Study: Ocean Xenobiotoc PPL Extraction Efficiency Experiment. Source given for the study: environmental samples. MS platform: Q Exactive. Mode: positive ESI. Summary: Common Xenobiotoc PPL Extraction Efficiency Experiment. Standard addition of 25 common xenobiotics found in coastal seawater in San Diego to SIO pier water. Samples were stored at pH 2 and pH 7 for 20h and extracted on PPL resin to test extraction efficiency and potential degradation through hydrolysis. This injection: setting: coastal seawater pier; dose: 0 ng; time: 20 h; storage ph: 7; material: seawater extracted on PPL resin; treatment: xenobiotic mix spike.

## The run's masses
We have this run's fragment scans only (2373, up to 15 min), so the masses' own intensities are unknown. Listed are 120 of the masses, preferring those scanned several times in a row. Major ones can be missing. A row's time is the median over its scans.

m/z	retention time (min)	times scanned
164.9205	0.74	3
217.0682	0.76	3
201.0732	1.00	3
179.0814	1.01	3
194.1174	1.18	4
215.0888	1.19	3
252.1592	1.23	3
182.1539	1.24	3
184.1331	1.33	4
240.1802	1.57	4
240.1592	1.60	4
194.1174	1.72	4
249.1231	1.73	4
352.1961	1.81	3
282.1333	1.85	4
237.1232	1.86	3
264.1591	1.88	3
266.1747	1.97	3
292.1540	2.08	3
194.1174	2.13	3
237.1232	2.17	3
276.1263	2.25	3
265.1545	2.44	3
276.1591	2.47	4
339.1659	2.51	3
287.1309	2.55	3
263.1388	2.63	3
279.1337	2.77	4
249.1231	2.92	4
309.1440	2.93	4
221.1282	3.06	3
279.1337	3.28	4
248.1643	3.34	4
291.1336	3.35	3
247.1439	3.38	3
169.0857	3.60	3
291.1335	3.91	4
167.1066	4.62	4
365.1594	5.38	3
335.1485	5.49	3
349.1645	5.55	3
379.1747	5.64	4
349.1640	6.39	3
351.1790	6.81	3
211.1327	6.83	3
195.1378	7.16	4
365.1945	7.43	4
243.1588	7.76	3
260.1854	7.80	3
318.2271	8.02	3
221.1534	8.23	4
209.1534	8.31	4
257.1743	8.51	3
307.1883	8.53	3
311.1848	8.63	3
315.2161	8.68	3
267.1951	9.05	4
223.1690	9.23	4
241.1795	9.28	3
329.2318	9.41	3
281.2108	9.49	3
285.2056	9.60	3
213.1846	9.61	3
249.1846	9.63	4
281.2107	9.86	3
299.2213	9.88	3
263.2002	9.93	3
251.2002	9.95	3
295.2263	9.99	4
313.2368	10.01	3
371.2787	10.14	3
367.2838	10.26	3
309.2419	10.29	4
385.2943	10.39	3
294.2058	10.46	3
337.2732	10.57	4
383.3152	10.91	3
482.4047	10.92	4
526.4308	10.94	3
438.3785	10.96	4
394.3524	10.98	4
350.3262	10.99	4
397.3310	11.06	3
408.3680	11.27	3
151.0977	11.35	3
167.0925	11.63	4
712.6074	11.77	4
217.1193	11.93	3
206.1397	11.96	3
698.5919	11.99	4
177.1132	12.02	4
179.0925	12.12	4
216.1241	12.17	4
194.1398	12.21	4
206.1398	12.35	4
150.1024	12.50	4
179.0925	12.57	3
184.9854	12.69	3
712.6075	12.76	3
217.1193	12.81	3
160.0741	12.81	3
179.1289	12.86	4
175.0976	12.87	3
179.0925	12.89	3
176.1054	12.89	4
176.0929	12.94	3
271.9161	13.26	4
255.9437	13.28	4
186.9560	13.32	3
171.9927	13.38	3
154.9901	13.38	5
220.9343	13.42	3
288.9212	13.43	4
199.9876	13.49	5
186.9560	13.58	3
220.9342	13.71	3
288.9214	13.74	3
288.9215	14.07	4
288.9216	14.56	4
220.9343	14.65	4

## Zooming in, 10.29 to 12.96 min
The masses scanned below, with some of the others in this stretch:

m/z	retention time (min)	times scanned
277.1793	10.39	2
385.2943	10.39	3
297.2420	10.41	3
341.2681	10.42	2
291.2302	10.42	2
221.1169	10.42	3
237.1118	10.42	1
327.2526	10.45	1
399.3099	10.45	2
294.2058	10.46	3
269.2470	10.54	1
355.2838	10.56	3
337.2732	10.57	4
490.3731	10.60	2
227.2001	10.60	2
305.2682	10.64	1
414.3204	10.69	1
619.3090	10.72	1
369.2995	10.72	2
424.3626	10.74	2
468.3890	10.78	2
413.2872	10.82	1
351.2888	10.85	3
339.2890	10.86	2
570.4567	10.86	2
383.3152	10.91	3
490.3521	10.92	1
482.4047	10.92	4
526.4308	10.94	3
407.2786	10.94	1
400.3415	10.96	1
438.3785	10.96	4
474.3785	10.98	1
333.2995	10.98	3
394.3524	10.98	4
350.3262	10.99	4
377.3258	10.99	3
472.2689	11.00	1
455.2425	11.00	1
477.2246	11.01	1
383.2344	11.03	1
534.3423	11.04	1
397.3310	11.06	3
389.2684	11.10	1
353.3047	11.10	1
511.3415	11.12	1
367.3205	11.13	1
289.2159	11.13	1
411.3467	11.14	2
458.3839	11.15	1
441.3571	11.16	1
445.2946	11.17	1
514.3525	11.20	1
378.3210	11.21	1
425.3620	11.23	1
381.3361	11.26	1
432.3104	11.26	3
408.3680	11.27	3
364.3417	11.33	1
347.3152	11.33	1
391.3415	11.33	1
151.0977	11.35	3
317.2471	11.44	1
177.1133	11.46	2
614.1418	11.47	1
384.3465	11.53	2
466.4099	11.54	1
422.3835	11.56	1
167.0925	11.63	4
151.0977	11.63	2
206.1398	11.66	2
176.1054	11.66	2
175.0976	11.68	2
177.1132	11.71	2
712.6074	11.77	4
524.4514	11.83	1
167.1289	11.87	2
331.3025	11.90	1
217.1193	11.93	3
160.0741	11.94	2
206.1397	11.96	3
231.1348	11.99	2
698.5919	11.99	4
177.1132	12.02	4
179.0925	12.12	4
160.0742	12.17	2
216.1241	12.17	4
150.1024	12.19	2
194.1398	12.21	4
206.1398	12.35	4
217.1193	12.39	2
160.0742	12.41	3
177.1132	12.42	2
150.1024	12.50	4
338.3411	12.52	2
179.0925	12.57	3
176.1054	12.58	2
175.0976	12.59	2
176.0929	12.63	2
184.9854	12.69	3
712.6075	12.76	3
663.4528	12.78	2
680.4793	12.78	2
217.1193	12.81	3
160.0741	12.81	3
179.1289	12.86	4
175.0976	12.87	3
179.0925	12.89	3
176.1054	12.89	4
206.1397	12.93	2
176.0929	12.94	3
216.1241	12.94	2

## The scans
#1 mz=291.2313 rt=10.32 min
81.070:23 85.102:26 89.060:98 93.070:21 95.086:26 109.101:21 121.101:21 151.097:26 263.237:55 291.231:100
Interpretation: Composition C19H31O2+; not identified further. (p = 1.00).
Peak formulas, by exact mass: 81.070 C6H9+ | 85.102 C6H13+ | 93.070 C7H9+ | 95.086 C7H11+ | 109.101 C8H13+ | 291.231 C19H31O2+ precursor

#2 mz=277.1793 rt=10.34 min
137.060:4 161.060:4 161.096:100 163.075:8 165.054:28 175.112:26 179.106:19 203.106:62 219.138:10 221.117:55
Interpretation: Composition C17H25O3+; not identified further. (p = 1.00).
Chance of each structure for C17H24O3 [M+H]+: CC(C)(C)C1=CC(=CC(=O)CO)C=C(C(C)(C)C)C1=O 0.10 | other 0.90
Peak formulas, by exact mass: 161.060 C10H9O2+ | 161.096 C11H13O+ | 163.075 C10H11O2+ | 165.054 C9H9O3+ | 175.112 C12H15O+ | 179.106 C11H15O2+ (loss of C6H10O) | 203.106 C13H15O2+ (loss of C4H10O) | 219.138 C14H19O2+ (loss of C3H6O) | 221.117 C13H17O3+ (loss of C4H8)

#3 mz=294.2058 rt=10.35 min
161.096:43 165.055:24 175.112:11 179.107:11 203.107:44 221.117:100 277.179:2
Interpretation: Composition C17H28NO3+; not identified further. (p = 1.00).
Peak formulas, by exact mass: 161.096 C11H13O+ | 165.055 C9H9O3+ | 175.112 C12H15O+ | 179.107 C11H15O2+ | 221.117 C13H17O3+ (loss of C4H11N)

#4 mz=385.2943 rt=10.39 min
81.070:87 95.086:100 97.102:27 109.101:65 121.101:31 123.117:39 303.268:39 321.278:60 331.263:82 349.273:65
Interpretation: Composition C22H41O5+; not identified further. (p = 1.00).
Peak formulas, by exact mass: 81.070 C6H9+ | 95.086 C7H11+ | 97.102 C7H13+ | 109.101 C8H13+ | 123.117 C9H15+

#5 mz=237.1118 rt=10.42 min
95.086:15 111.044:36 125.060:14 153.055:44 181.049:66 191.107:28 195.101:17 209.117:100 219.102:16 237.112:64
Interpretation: Composition C13H17O4+; not identified further. (p = 0.99).
Peak formulas, by exact mass: 95.086 C7H11+ | 111.044 C6H7O2+ | 125.060 C7H9O2+ | 153.055 C8H9O3+ (loss of C5H8O) | 181.049 C9H9O4+ (loss of C4H8) | 191.107 C12H15O2+ (loss of CH2O2) | 195.101 C11H15O3+ (loss of C2H2O) | 209.117 C12H17O3+ (loss of CO) | 219.102 C13H15O3+ (loss of H2O) | 237.112 C13H17O4+ precursor

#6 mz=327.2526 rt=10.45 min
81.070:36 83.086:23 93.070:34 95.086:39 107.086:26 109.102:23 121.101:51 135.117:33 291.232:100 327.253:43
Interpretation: Composition C19H35O4+; not identified further. (p = 1.00).
Peak formulas, by exact mass: 81.070 C6H9+ | 83.086 C6H11+ | 93.070 C7H9+ | 95.086 C7H11+ | 107.086 C8H11+ | 109.102 C8H13+ | 135.117 C10H15+ | 291.232 C19H31O2+ (loss of 2 H2O) | 327.253 C19H35O4+ precursor

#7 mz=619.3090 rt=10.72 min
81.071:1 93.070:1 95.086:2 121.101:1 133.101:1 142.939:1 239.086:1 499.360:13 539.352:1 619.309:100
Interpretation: Low-mass fragments fit 95.086 C7H11+, 93.070 C7H9+, 81.071 C6H9+.

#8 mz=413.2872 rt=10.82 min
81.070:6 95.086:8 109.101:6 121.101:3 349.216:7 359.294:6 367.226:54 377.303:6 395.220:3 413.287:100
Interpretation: Composition C21H42NaO6+; not identified further. Another ion of the same compound would help confirm this.

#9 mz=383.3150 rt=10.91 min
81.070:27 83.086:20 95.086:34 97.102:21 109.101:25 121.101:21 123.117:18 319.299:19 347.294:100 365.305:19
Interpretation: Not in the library, but it fragments like Acaranoic acid (CCCCCCCCCCC1CC(C(=O)O)C(C)C(=O)O1) offset by +84.0939 = +C6H12. So [M+H]+ of C23H42O4. The scaffold is a hypothesis.
Peak formulas, by exact mass: 81.070 C6H9+ | 83.086 C6H11+ | 95.086 C7H11+ | 97.102 C7H13+ | 109.101 C8H13+ | 123.117 C9H15+ | 347.294 C23H39O2+ (loss of 2 H2O) | 365.305 C23H41O3+ (loss of H2O)

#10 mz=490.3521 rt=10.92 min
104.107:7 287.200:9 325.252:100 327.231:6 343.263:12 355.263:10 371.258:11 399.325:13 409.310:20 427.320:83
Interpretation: Composition C29H48NO5+; not identified further.

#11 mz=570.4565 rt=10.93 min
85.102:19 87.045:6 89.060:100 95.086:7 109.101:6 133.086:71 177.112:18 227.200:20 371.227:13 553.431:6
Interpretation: C29H64NO9+; most likely C29H60O9 as [M+NH4]+. No structure assigned. (p = 0.96).
Peak formulas, by exact mass: 85.102 C6H13+ | 87.045 C4H7O2+ | 89.060 C4H9O2+ | 95.086 C7H11+ | 109.101 C8H13+ | 177.112 C8H17O4+ | 227.200 C14H27O2+ | 553.431 C29H61O9+ (loss of NH3)

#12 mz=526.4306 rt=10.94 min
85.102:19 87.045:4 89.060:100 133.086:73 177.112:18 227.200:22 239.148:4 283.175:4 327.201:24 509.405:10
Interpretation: C27H60NO8+; most likely C27H56O8 as [M+NH4]+. No structure assigned. (p = 0.94).
Chance of each structure for C27H56O8 [M+NH4]+: CCCCCCCCCCCCCOCCOCCOCCOCCOCCOCCOCCO 0.45 | CC(C)CCCCCCCCCCOCCOCCOCCOCCOCCOCCOCCO 0.06 | other 0.49
Peak formulas, by exact mass: 85.102 C6H13+ | 87.045 C4H7O2+ | 227.200 C14H27O2+ | 509.405 C27H57O8+ (loss of NH3)

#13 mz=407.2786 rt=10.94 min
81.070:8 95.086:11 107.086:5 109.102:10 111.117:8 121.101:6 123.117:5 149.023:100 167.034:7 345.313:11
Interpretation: C24H39O5+; most likely C24H38O5 as [M+H]+. No structure assigned. (p = 0.93).
Peak formulas, by exact mass: 81.070 C6H9+ | 95.086 C7H11+ | 107.086 C8H11+ | 109.102 C8H13+ | 111.117 C8H15+ | 123.117 C9H15+ | 149.023 C8H5O3+ | 167.034 C8H7O4+

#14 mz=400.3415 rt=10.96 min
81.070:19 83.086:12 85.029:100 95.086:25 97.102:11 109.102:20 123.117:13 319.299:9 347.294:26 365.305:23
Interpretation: [M+H]+ of CAR 16:0, C23H45NO4 (rule-based lipid annotation).
Peak formulas, by exact mass: 81.070 C6H9+ | 83.086 C6H11+ | 85.029 C4H5O2+ | 95.086 C7H11+ | 97.102 C7H13+ | 109.102 C8H13+ | 123.117 C9H15+ | 347.294 C23H39O2+ (loss of 2 H2O + NH3)

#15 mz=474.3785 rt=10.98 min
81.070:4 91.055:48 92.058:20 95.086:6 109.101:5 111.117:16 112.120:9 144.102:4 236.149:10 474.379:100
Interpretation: Level 3: LDGTS 16:0 | C26H51NO6 | [M+H]+.
Peak formulas, by exact mass: 81.070 C6H9+ | 91.055 C7H7+ | 95.086 C7H11+ | 109.101 C8H13+ | 111.117 C8H15+ | 144.102 C7H14NO2+ | 236.149 C10H22NO5+ | 474.379 C26H52NO6+ precursor

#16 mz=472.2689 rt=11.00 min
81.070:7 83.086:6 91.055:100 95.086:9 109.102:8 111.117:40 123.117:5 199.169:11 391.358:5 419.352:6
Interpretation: Tentatively CC(C)C(=O)OCC(C)(C)C(OC(=O)c1ccccc1C(=O)OCc1ccccc1)C(C)C or a related isomer (C27H34O6, [M+NH4]+). (p = 0.51).
Peak formulas, by exact mass: 81.070 C6H9+ | 83.086 C6H11+ | 91.055 C7H7+ | 95.086 C7H11+ | 109.102 C8H13+ | 111.117 C8H15+ | 123.117 C9H15+ | 199.169 C12H23O2+

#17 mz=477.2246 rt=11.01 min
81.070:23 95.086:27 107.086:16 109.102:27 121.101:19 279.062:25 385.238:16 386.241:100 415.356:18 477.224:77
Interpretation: Elutes with scan 16, and the two masses fit one molecule, C27H34O6, as [M+NH4]+ there and [M+Na]+ here. So this ion is probably C27H34NaO6+.
Peak formulas, by exact mass: 81.070 C6H9+ | 95.086 C7H11+ | 107.086 C8H11+ | 109.102 C8H13+ | 385.238 C24H33O4+ (loss of C3HNaO2) | 477.224 C27H34NaO6+ precursor

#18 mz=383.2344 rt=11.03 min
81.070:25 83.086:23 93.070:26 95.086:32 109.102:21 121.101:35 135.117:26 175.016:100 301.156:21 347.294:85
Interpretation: Low-mass fragments fit 135.117 C10H15+, 109.102 C8H13+, 95.086 C7H11+, 93.070 C7H9+, 83.086 C6H11+, 81.070 C6H9+.

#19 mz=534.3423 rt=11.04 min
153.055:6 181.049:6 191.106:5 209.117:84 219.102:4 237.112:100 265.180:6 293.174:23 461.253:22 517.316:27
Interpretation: C30H48NO7+; most likely C30H44O7 as [M+NH4]+. No structure assigned. (p = 0.93).
Peak formulas, by exact mass: 153.055 C8H9O3+ | 181.049 C9H9O4+ | 191.106 C12H15O2+ | 209.117 C12H17O3+ | 237.112 C13H17O4+ | 265.180 C16H25O3+ | 517.316 C30H45O7+ (loss of NH3)

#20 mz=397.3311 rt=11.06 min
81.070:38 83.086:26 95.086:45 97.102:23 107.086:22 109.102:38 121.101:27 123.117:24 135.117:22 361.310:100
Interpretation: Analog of FA 20:2; mass difference +88.0524, +C4H8O2. Formula C24H44O4, [M+H]+. The formula is firmer than the structure.
Peak formulas, by exact mass: 81.070 C6H9+ | 83.086 C6H11+ | 95.086 C7H11+ | 97.102 C7H13+ | 107.086 C8H11+ | 109.102 C8H13+ | 123.117 C9H15+ | 135.117 C10H15+ | 361.310 C24H41O2+ (loss of 2 H2O)

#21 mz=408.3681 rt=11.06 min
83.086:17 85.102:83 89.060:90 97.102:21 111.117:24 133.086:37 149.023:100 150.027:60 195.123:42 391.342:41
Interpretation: Composition C22H50NO5+; not identified further. A better scan would help confirm this. (p = 0.97).
Peak formulas, by exact mass: 83.086 C6H11+ | 85.102 C6H13+ | 97.102 C7H13+ | 111.117 C8H15+ | 195.123 C8H19O5+ | 391.342 C22H47O5+ (loss of NH3)

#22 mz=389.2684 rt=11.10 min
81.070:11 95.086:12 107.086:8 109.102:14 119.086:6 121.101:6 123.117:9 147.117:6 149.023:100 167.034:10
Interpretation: Best ion formula, uncertain: C24H37O4+. Another ion of the same compound would help confirm this. (p = 0.62).
Peak formulas, by exact mass: 81.070 C6H9+ | 95.086 C7H11+ | 107.086 C8H11+ | 109.102 C8H13+ | 119.086 C9H11+ | 123.117 C9H15+ | 147.117 C11H15+ | 149.023 C8H5O3+ | 167.034 C8H7O4+

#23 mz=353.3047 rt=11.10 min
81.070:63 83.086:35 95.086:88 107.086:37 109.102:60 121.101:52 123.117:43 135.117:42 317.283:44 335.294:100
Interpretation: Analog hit: FA 20:2 | [M+H]+ | delta +44.0262 | +C2H4O. Ion C22H41O3+, neutral C22H40O3. The formula is firmer than the structure.
Peak formulas, by exact mass: 81.070 C6H9+ | 83.086 C6H11+ | 95.086 C7H11+ | 107.086 C8H11+ | 109.102 C8H13+ | 123.117 C9H15+ | 135.117 C10H15+ | 335.294 C22H39O2+ (loss of H2O)

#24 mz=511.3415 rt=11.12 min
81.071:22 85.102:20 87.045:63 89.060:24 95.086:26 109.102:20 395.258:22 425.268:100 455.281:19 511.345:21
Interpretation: Best ion formula, uncertain: C32H47O5+. (p = 0.60).
Peak formulas, by exact mass: 81.071 C6H9+ | 85.102 C6H13+ | 87.045 C4H7O2+ | 95.086 C7H11+ | 109.102 C8H13+ | 395.258 C26H35O3+ | 425.268 C27H37O4+ (loss of C5H10O) | 455.281 C28H39O5+ (loss of C4H8) | 511.345 C32H47O5+ precursor

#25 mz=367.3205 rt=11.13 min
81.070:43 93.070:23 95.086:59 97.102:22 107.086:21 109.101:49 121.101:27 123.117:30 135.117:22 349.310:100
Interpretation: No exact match. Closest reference: FA 20:2 ([M+H]+ 309.2788), shifted by +58.0419 (+C3H6O). Ion C23H43O3+, neutral C23H42O3. The link is tentative.
Peak formulas, by exact mass: 81.070 C6H9+ | 93.070 C7H9+ | 95.086 C7H11+ | 97.102 C7H13+ | 107.086 C8H11+ | 109.101 C8H13+ | 123.117 C9H15+ | 135.117 C10H15+ | 349.310 C23H41O2+ (loss of H2O)

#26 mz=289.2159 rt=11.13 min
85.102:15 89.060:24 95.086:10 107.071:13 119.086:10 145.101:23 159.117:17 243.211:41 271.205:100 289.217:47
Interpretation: Composition C19H29O2+; not identified further. (p = 1.00).
Peak formulas, by exact mass: 85.102 C6H13+ | 95.086 C7H11+ | 119.086 C9H11+ | 145.101 C11H13+ | 159.117 C12H15+ | 243.211 C18H27+ (loss of CH2O2) | 271.205 C19H27O+ (loss of H2O) | 289.217 C19H29O2+ precursor

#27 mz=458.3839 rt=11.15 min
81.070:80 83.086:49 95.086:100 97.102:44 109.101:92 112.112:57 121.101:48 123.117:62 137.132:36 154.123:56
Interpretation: Composition C26H52NO5+; not identified further. (p = 1.00).
Peak formulas, by exact mass: 81.070 C6H9+ | 83.086 C6H11+ | 95.086 C7H11+ | 97.102 C7H13+ | 109.101 C8H13+ | 123.117 C9H15+ | 137.132 C10H17+ | 154.123 C9H16NO+

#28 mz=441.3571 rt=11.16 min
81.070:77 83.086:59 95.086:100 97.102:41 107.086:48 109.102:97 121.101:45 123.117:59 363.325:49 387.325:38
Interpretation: C26H49O5+; most likely C26H48O5 as [M+H]+. No structure assigned. (p = 0.76).
Peak formulas, by exact mass: 81.070 C6H9+ | 83.086 C6H11+ | 95.086 C7H11+ | 97.102 C7H13+ | 107.086 C8H11+ | 109.102 C8H13+ | 123.117 C9H15+

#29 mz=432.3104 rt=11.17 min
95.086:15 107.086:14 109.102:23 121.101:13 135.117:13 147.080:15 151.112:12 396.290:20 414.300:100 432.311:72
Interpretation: Composition C26H42NO4+; not identified further. (p = 1.00).
Peak formulas, by exact mass: 95.086 C7H11+ | 107.086 C8H11+ | 109.102 C8H13+ | 135.117 C10H15+ | 147.080 C10H11O+ | 151.112 C10H15O+ | 396.290 C26H38NO2+ (loss of 2 H2O) | 414.300 C26H40NO3+ (loss of H2O) | 432.311 C26H42NO4+ precursor

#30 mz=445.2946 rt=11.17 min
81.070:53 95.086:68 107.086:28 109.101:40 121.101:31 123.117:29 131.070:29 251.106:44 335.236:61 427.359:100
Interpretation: Best ion formula, uncertain: C27H41O5+. (p = 0.58).
Peak formulas, by exact mass: 81.070 C6H9+ | 95.086 C7H11+ | 107.086 C8H11+ | 109.101 C8H13+ | 123.117 C9H15+ | 131.070 C6H11O3+

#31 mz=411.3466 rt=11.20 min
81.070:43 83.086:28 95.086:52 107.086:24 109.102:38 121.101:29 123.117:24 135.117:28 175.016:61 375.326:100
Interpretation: Composition C25H47O4+; not identified further. (p = 0.96).
Peak formulas, by exact mass: 81.070 C6H9+ | 83.086 C6H11+ | 95.086 C7H11+ | 107.086 C8H11+ | 109.102 C8H13+ | 123.117 C9H15+ | 135.117 C10H15+ | 375.326 C25H43O2+ (loss of 2 H2O)

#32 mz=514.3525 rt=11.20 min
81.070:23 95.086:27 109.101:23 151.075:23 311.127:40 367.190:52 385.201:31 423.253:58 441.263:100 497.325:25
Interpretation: Best ion formula, uncertain: C31H48NO5+.

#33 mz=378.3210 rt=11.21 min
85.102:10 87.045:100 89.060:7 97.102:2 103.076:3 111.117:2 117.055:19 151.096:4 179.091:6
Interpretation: C20H44NO5+; most likely C20H40O5 as [M+NH4]+. No structure assigned. (p = 0.94).
Chance of each structure for C20H40O5 [M+NH4]+: 2-[2-(2-dodecoxyethoxy)ethoxy]ethyl acetate, CCCCCCCCCCCCOCCOCCOCCOC(C)=O 0.07 | methyl 3-[2-(2-dodecoxyethoxy)ethoxy]propanoate, CCCCCCCCCCCCOCCOCCOCCC(=O)OC 0.04 | other 0.89
Peak formulas, by exact mass: 85.102 C6H13+ | 87.045 C4H7O2+ | 117.055 C5H9O3+ | 151.096 C6H15O4+ | 179.091 C7H15O5+

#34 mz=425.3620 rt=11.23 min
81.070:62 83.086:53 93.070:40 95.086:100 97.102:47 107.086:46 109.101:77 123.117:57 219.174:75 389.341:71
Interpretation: Composition C26H49O4+; not identified further. (p = 0.98).
Peak formulas, by exact mass: 81.070 C6H9+ | 83.086 C6H11+ | 93.070 C7H9+ | 95.086 C7H11+ | 97.102 C7H13+ | 107.086 C8H11+ | 109.101 C8H13+ | 123.117 C9H15+ | 219.174 C15H23O+

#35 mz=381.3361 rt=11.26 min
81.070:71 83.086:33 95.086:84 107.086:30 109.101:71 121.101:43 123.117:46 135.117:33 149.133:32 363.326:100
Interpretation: A weak lead: FA 24:1;O2, C24H46O4, [M+H-H2O]+. (p = 0.66).
Peak formulas, by exact mass: 81.070 C6H9+ | 83.086 C6H11+ | 95.086 C7H11+ | 107.086 C8H11+ | 109.101 C8H13+ | 123.117 C9H15+ | 135.117 C10H15+ | 149.133 C11H17+ | 363.326 C24H43O2+ (loss of H2O)

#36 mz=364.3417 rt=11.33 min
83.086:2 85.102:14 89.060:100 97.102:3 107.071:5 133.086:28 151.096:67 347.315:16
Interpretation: Tentatively 2-[2-(2-tetradecoxyethoxy)ethoxy]ethanol, CCCCCCCCCCCCCCOCCOCCOCCO or a related isomer (C20H42O4, [M+NH4]+). (p = 0.61). Likely class: Organooxygen compounds.
Peak formulas, by exact mass: 85.102 C6H13+ | 107.071 C4H11O3+ | 151.096 C6H15O4+

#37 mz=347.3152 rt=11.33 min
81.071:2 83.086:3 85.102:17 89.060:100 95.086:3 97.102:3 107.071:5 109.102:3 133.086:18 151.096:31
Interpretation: Elutes with scan 36, and the two masses fit one molecule, C20H42O4, as [M+NH4]+ there and [M+H]+ here. The ion is then C20H43O4+.
Peak formulas, by exact mass: 85.102 C6H13+ | 107.071 C4H11O3+ | 151.096 C6H15O4+

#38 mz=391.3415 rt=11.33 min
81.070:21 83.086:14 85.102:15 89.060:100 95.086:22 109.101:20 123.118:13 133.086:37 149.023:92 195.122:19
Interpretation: C22H47O5+; most likely C22H46O5 as [M+H]+. No structure assigned. (p = 0.96). Likely class: Organooxygen compounds.
Chance of each structure for C22H46O5 [M+H]+: 2-[2-[2-(2-tetradecoxyethoxy)ethoxy]ethoxy]ethanol, CCCCCCCCCCCCCCOCCOCCOCCOCCO 0.27 | other 0.73
Peak formulas, by exact mass: 81.070 C6H9+ | 83.086 C6H11+ | 85.102 C6H13+ | 95.086 C7H11+ | 109.101 C8H13+ | 123.118 C9H15+ | 195.122 C8H19O5+

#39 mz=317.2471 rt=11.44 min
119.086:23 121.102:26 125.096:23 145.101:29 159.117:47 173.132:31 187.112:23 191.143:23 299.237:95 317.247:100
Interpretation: Composition C21H33O2+; not identified further. (p = 0.99).
Peak formulas, by exact mass: 119.086 C9H11+ | 125.096 C8H13O+ | 145.101 C11H13+ | 159.117 C12H15+ | 173.132 C13H17+ | 187.112 C13H15O+ | 191.143 C13H19O+ | 299.237 C21H31O+ (loss of H2O) | 317.247 C21H33O2+ precursor

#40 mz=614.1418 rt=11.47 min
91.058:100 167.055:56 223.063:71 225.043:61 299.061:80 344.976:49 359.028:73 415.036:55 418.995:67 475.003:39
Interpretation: Not annotated.

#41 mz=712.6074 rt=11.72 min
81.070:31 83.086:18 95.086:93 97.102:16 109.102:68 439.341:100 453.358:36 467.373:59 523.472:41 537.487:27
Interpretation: Best ion formula, uncertain: C42H82NO7+. (p = 0.81). Likely class: Glycerolipids.
Peak formulas, by exact mass: 81.070 C6H9+ | 83.086 C6H11+ | 95.086 C7H11+ | 97.102 C7H13+ | 109.102 C8H13+ | 453.358 C27H49O5+ | 467.373 C28H51O5+

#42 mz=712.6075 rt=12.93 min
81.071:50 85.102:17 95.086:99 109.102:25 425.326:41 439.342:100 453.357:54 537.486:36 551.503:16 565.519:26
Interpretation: Best ion formula, uncertain: C42H82NO7+.
Peak formulas, by exact mass: 81.071 C6H9+ | 85.102 C6H13+ | 95.086 C7H11+ | 109.102 C8H13+ | 439.342 C26H47O5+

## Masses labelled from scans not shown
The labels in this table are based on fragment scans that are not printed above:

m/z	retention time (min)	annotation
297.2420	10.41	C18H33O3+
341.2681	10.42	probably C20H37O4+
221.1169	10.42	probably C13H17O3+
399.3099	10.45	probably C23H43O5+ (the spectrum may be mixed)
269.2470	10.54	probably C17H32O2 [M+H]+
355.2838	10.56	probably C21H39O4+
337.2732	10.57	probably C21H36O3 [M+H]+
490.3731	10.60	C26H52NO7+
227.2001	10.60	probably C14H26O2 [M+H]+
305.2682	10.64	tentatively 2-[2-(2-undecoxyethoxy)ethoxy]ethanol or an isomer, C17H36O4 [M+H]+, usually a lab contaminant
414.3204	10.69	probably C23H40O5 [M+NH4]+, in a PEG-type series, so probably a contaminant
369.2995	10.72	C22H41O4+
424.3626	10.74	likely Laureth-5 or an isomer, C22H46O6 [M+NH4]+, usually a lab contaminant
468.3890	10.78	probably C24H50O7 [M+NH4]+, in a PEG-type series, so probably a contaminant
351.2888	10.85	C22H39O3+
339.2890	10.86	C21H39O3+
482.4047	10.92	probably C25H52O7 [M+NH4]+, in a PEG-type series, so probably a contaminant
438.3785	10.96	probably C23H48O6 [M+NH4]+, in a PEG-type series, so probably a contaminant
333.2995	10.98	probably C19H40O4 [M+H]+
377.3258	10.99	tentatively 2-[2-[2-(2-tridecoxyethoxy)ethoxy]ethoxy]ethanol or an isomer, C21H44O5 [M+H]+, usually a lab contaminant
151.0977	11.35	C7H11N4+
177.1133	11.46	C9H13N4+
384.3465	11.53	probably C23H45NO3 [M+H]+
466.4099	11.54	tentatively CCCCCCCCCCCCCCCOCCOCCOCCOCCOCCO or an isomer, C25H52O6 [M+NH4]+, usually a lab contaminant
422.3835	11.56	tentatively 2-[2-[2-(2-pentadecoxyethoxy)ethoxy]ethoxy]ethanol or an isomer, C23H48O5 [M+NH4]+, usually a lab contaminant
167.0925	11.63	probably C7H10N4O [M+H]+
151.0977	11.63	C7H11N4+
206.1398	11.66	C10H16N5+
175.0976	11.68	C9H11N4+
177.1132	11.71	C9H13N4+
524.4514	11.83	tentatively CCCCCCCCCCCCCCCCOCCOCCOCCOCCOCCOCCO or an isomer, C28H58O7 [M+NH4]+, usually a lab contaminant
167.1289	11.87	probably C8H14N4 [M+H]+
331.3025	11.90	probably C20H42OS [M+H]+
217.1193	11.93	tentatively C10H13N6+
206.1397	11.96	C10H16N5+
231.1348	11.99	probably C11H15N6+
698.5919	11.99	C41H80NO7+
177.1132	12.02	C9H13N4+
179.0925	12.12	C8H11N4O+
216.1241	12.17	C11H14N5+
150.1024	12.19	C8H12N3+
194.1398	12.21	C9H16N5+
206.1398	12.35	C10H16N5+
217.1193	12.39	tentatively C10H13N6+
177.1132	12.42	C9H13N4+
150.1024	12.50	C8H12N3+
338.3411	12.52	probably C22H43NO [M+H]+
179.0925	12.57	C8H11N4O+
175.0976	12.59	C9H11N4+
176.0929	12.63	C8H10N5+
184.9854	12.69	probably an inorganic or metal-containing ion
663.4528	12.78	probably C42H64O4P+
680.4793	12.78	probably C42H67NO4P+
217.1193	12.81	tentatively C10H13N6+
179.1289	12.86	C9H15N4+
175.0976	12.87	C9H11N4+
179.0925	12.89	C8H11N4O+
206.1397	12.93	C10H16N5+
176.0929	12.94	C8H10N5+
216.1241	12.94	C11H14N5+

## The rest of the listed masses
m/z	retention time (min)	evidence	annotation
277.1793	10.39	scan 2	C17H25O3+
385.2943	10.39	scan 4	C22H41O5+
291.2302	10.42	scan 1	C19H31O2+
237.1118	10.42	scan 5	C13H17O4+
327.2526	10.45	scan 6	C19H35O4+
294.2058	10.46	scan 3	C17H28NO3+
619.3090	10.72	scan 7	unknown
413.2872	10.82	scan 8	probably C21H42NaO6+
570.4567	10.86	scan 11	probably C29H60O9 [M+NH4]+, in a PEG-type series, so probably a contaminant
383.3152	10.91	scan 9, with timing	probably [M+H-NH3]+ of the molecule that gives 400.3415 (CAR 16:0)
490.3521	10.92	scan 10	probably C29H48NO5+
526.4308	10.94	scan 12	probably C27H56O8 [M+NH4]+, in a PEG-type series, so probably a contaminant
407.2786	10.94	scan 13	probably C24H38O5 [M+H]+
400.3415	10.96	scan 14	CAR 16:0, C23H45NO4 [M+H]+
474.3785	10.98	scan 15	LDGTS 16:0, C26H51NO6 [M+H]+
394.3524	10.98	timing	probably [M+NH4]+ of the molecule that gives 377.3258 (C21H44O5), usually a lab contaminant
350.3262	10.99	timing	probably [M+NH4]+ of the molecule that gives 333.2995 (C19H40O4)
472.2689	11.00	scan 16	tentatively CC(C)C(=O)OCC(C)(C)C(OC(=O)c1ccccc1C(=O)OCc1ccccc1)C(C)C or an isomer, C27H34O6 [M+NH4]+, usually a lab contaminant
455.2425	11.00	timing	probably [M+H]+ of the molecule that gives 472.2689 (C27H34O6), usually a lab contaminant
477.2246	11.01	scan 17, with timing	probably [M+Na]+ of the molecule that gives 472.2689 (C27H34O6), usually a lab contaminant
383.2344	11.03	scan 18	unknown
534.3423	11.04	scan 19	probably C30H44O7 [M+NH4]+
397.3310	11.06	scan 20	probably C24H44O4 [M+H]+
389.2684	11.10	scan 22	tentatively C24H37O4+
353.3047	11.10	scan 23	probably C22H40O3 [M+H]+
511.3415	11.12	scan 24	tentatively C32H47O5+
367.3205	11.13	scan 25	probably C23H42O3 [M+H]+
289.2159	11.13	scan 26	C19H29O2+
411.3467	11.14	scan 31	C25H47O4+
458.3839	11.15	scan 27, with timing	probably [M+NH4]+ of the molecule that gives 441.3571 (C26H48O5)
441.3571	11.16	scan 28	probably C26H48O5 [M+H]+
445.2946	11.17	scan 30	tentatively C27H41O5+
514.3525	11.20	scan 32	tentatively C31H48NO5+
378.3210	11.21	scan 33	probably C20H40O5 [M+NH4]+
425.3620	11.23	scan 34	C26H49O4+
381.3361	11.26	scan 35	tentatively FA 24:1;O2, C24H46O4 [M+H-H2O]+
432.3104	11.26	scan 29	C26H42NO4+
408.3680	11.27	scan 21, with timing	probably [M+NH4]+ of the molecule that gives 391.3415 (C22H46O5)
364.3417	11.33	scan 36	tentatively 2-[2-(2-tetradecoxyethoxy)ethoxy]ethanol or an isomer, C20H42O4 [M+NH4]+, usually a lab contaminant
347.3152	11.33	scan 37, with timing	probably [M+H]+ of the molecule that gives 364.3417 (tentatively 2-[2-(2-tetradecoxyethoxy)ethoxy]ethanol or an isomer), usually a lab contaminant
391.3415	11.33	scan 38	probably C22H46O5 [M+H]+
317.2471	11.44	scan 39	C21H33O2+
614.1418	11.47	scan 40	unknown
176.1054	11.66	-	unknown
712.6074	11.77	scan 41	tentatively C42H82NO7+
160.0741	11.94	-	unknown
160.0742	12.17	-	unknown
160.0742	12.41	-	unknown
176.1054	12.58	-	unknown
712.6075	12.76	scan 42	tentatively C42H82NO7+
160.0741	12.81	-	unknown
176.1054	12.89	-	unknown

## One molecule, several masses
- At 10.96 min, 2 masses probably come from one molecule, CAR 16:0 (C23H45NO4): 400.3415 [M+H]+ and 383.3152 [M+H-NH3]+.
- At 10.98 min, 2 masses probably come from one molecule, C19H40O4: 333.2995 [M+H]+ and 350.3262 [M+NH4]+.
- At 10.99 min, 2 masses probably come from one molecule, tentatively 2-[2-[2-(2-tridecoxyethoxy)ethoxy]ethoxy]ethanol or an isomer (C21H44O5), usually a lab contaminant: 377.3258 [M+H]+ and 394.3524 [M+NH4]+.
- At 11.00 min, 3 masses probably come from one molecule, tentatively CC(C)C(=O)OCC(C)(C)C(OC(=O)c1ccccc1C(=O)OCc1ccccc1)C(C)C or an isomer (C27H34O6), usually a lab contaminant: 472.2689 [M+NH4]+, 455.2425 [M+H]+ and 477.2246 [M+Na]+.
- At 11.16 min, 2 masses probably come from one molecule, C26H48O5: 441.3571 [M+H]+ and 458.3839 [M+NH4]+.
- At 11.33 min, 2 masses probably come from one molecule, tentatively 2-[2-(2-tetradecoxyethoxy)ethoxy]ethanol or an isomer (C20H42O4), usually a lab contaminant: 364.3417 [M+NH4]+ and 347.3152 [M+H]+.
- At 11.33 min, 2 masses probably come from one molecule, C22H46O5: 391.3415 [M+H]+ and 408.3680 [M+NH4]+.